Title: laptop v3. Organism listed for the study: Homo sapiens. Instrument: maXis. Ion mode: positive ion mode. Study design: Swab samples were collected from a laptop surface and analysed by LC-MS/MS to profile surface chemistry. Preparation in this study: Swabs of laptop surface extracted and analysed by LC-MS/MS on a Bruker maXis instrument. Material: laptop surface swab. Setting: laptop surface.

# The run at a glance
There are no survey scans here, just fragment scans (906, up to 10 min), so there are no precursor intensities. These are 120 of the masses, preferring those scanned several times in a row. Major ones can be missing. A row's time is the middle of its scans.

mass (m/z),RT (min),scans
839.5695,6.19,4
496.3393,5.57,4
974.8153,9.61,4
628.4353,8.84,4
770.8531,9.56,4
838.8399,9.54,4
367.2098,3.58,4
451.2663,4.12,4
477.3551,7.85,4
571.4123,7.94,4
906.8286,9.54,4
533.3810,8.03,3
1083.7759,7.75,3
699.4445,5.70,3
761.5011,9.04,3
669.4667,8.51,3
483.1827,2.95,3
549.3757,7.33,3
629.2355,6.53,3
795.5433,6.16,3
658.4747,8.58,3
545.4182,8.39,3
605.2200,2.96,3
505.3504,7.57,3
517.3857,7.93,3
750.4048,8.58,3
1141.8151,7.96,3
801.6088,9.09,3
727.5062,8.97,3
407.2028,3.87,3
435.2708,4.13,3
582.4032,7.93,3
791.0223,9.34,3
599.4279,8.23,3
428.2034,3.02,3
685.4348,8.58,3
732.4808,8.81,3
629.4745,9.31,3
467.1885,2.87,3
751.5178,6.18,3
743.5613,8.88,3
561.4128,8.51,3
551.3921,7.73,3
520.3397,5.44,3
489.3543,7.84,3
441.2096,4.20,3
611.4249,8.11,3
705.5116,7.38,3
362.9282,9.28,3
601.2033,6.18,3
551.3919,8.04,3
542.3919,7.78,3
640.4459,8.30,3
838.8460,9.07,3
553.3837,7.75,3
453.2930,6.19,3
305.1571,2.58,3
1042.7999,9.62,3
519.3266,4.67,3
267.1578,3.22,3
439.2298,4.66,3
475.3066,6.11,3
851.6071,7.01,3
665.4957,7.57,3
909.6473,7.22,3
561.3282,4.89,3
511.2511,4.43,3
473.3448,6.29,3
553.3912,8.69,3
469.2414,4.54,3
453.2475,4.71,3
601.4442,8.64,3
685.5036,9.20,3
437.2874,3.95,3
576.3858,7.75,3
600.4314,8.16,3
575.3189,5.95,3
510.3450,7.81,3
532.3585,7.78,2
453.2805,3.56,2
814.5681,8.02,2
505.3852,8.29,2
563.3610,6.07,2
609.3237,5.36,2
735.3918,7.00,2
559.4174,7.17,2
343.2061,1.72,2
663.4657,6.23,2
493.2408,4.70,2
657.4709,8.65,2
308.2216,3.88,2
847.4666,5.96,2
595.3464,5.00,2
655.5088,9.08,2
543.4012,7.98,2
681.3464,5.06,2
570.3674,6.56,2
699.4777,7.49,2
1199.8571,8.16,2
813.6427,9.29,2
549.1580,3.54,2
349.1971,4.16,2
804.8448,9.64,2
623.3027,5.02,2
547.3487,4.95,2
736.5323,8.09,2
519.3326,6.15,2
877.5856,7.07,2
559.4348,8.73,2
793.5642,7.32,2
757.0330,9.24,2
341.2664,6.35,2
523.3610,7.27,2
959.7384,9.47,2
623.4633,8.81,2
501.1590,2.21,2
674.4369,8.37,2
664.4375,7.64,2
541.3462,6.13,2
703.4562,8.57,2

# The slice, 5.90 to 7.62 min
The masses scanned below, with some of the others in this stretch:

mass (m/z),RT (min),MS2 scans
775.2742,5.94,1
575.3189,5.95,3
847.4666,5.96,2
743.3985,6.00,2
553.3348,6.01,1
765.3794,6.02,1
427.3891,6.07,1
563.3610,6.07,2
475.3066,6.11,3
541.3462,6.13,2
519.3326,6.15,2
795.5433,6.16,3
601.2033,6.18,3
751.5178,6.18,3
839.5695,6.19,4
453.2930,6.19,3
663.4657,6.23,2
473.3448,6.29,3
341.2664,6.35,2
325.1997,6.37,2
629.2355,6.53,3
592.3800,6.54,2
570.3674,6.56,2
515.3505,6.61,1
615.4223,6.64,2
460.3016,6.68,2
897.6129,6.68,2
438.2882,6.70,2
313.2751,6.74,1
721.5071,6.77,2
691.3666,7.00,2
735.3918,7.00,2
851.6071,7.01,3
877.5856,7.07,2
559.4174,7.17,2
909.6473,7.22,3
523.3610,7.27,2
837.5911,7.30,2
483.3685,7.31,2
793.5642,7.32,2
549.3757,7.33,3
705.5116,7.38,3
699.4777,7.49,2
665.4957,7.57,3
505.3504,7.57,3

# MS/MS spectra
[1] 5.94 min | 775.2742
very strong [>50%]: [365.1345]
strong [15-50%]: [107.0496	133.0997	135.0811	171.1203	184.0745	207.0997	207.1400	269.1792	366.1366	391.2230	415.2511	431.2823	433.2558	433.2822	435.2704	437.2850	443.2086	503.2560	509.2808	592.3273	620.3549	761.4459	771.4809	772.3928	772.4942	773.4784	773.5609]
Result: Low-mass fragments fit 135.0811 C9H11O+, 107.0496 C7H7O+. No formula scored well. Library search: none.

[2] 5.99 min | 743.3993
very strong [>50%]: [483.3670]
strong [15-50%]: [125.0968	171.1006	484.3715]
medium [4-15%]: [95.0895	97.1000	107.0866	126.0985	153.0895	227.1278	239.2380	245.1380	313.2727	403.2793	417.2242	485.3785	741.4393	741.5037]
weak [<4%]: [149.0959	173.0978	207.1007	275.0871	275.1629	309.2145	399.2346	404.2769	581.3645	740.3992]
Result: A weak lead: PI 25:1;O2, C34H63O15P, [M+H]+. Estimated probability 0.64.

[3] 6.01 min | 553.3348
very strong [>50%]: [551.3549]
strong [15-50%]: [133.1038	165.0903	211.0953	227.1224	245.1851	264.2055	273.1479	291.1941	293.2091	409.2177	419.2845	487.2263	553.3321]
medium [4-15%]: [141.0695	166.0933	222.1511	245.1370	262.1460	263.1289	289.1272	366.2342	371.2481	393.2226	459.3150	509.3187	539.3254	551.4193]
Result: Low-mass fragments fit 141.0695 C11H9+. No formula scored well. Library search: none.

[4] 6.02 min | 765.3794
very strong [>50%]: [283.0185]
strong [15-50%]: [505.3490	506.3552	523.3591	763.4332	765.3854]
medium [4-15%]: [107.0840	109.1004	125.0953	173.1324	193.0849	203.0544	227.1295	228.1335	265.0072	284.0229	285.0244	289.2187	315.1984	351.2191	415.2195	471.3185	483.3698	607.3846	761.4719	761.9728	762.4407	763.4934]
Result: Appears at about the same time as scan 2, and the two masses fit one molecule, C34H63O15P, as [M+H]+ there and [M+Na]+ here. Probably PI 25:1;O2, C34H63O15P, as [M+Na]+. Estimated probability 0.83.

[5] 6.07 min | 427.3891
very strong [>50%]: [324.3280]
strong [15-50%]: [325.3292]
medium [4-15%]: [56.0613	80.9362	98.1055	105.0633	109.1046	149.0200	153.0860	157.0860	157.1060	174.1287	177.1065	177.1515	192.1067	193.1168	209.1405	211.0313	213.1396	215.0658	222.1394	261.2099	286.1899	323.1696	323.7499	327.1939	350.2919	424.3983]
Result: [M+H]+ of C25H50N2O3; a weak lead is carboxymethyl-dimethyl-[3-(octadecanoylamino)propyl]azanium, CCCCCCCCCCCCCCCCCC(=O)NCCC[N+](C)(C)CC(=O)[O-] or something close to it. A better scan would help confirm this. Estimated probability 0.60.

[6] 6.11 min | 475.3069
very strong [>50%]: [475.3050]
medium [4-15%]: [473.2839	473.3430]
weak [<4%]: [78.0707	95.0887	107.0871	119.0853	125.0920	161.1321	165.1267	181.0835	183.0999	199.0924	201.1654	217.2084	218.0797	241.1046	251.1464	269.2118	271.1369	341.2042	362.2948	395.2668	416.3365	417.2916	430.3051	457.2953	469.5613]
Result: Losses from the precursor: H2O to 457.2953. Best ion formula, uncertain: C28H43O6+. A better scan would help confirm this.

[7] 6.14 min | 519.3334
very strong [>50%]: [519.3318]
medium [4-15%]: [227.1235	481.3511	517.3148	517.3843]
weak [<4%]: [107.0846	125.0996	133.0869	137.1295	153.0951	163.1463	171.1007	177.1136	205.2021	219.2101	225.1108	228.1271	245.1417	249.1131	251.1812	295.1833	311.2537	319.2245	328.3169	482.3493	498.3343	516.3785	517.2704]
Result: Low-mass fragments fit 133.0869 C6H13O3+. No formula scored well. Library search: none.

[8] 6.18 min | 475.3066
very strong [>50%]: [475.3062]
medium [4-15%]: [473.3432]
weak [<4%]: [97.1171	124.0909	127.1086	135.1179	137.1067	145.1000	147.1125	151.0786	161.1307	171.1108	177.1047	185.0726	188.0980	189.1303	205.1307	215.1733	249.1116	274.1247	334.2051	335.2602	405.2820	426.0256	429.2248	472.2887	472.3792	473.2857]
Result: Low-mass fragments fit 147.1125 C6H15N2O2+, 137.1067 C8H13N2+. No formula scored well. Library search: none.

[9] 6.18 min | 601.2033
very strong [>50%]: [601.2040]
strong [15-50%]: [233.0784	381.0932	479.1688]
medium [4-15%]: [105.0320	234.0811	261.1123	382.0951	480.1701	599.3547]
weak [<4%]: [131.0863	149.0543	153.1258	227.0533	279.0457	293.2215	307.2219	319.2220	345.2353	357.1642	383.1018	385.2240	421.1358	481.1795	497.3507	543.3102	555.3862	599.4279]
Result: Low-mass fragments fit 131.0863 C10H11+. No formula scored well. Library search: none.

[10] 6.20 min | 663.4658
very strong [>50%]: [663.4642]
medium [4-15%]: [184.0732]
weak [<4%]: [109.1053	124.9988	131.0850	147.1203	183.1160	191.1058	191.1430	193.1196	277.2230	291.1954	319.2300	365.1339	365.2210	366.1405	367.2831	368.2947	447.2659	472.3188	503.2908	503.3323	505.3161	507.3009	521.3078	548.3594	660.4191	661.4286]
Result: Low-mass fragments fit 131.0850 C10H11+. No formula scored well. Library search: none.

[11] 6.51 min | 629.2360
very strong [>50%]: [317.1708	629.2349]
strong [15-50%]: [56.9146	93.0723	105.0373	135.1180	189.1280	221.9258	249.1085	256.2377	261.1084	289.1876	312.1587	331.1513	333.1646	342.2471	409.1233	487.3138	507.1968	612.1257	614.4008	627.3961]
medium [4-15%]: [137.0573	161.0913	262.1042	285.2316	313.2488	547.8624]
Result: Low-mass fragments fit 161.0913 C6H13N2O3+. No formula scored well. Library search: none.

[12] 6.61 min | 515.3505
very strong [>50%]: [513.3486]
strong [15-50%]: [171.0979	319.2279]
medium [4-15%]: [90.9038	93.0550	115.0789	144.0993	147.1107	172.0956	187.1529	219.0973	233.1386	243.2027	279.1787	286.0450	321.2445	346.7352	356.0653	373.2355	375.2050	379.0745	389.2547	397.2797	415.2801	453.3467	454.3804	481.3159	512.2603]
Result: Low-mass fragments fit 93.0550 C3H9O3+. No formula scored well. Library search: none.

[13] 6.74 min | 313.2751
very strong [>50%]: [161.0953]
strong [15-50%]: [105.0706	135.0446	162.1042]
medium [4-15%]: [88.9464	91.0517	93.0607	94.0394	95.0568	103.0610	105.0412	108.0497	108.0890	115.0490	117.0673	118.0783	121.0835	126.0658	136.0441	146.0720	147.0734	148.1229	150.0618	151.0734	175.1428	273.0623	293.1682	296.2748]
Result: Best ion formula, uncertain: C19H37O3+. A better scan would help confirm this.

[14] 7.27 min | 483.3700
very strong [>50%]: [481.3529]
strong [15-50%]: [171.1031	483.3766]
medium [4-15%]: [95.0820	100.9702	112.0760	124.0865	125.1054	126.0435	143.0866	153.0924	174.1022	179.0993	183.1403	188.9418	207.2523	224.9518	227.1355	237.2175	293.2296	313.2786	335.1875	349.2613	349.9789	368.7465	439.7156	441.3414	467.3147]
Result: Low-mass fragments fit 124.0865 C6H10N3+, 112.0760 C6H10NO+. No formula scored well. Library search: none.

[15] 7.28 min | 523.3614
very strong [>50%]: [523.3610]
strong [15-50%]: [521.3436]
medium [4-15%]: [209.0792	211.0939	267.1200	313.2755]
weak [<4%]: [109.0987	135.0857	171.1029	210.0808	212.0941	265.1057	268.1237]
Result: The ion is C28H52NaO7+.

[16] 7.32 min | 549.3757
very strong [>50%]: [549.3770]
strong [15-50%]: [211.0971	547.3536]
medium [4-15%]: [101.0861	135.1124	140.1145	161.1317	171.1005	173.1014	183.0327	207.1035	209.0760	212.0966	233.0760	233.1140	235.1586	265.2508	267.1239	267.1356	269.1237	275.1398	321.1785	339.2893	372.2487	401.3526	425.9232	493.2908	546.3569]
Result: Low-mass fragments fit 161.1317 C12H17+, 135.1124 C5H15N2O2+. No formula scored well. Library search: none.

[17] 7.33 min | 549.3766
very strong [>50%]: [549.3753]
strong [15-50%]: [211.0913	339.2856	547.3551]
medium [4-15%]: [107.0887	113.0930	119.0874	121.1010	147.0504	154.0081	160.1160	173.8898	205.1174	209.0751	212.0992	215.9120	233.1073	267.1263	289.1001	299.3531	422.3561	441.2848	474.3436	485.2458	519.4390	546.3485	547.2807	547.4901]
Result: Losses from the precursor: C2H5NO2 to 474.3436. Low-mass fragments fit 121.1010 C9H13+. No formula scored well. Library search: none.

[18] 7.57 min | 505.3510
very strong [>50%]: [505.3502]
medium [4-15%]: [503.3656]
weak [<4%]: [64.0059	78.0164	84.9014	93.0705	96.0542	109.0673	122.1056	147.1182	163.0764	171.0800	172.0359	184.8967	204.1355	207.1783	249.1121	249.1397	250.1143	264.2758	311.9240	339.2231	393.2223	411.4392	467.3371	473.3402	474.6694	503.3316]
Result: Best ion formula, uncertain: C30H49O6+. A better scan would help confirm this.

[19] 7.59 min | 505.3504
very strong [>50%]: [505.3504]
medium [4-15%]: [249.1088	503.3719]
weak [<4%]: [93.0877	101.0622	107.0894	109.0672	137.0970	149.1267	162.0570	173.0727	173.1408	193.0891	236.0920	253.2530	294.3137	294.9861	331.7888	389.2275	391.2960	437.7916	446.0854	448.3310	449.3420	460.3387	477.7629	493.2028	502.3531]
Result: Best ion formula, uncertain: C30H49O6+. A better scan would help confirm this.

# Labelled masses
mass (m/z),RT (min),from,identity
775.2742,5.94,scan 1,unassigned
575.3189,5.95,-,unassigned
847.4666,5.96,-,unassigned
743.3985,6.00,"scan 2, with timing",probably [M+H]+ of the molecule that gives 765.3794 (likely PI 25:1;O2)
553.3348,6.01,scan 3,unassigned
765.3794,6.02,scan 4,"likely PI 25:1;O2, C34H63O15P [M+Na]+"
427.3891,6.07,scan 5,"tentatively carboxymethyl-dimethyl-[3-(octadecanoylamino)propyl]azanium or an isomer, C25H50N2O3 [M+H]+, usually a lab contaminant"
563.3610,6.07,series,"probably a PEG-type polymer or detergent, one of a series with steps of C2H4O"
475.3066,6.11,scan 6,"tentatively C28H43O6+, in a PEG-type series, so probably a contaminant"
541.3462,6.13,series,"probably a PEG-type polymer or detergent, one of a series with steps of C2H4O"
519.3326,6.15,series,"probably a PEG-type polymer or detergent, one of a series with steps of C2H4O"
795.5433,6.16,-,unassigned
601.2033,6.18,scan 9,unassigned
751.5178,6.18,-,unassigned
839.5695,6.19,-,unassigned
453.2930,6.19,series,"probably a PEG-type polymer or detergent, one of a series with steps of C2H4O"
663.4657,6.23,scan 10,unassigned
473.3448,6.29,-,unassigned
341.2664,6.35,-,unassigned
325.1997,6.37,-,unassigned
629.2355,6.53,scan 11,unassigned
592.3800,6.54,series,"probably a PEG-type polymer or detergent, one of a series with steps of C2H4O"
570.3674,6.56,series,"probably a PEG-type polymer or detergent, one of a series with steps of C2H4O"
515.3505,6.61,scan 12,unassigned
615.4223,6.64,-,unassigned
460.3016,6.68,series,"probably a PEG-type polymer or detergent, one of a series with steps of C2H4O"
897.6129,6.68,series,"probably a PEG-type polymer or detergent, one of a series with steps of C2H4O"
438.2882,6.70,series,"probably a PEG-type polymer or detergent, one of a series with steps of C2H4O"
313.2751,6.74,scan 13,tentatively C19H37O3+
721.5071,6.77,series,"probably a PEG-type polymer or detergent, one of a series with steps of C2H4O"
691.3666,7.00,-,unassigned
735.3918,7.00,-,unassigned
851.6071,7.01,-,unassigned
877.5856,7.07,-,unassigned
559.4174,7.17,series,"probably a PEG-type polymer or detergent, one of a series with steps of C2H4O"
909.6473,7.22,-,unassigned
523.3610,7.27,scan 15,probably C28H52NaO7+
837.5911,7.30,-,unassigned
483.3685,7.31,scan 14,unassigned
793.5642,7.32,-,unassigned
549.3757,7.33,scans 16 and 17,unassigned
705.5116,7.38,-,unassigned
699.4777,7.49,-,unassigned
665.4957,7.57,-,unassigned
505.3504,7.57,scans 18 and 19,tentatively C30H49O6+

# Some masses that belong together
- At 6.02 min, 2 masses probably come from one molecule, likely PI 25:1;O2 (C34H63O15P): 765.3794 [M+Na]+ and 743.3985 [M+H]+.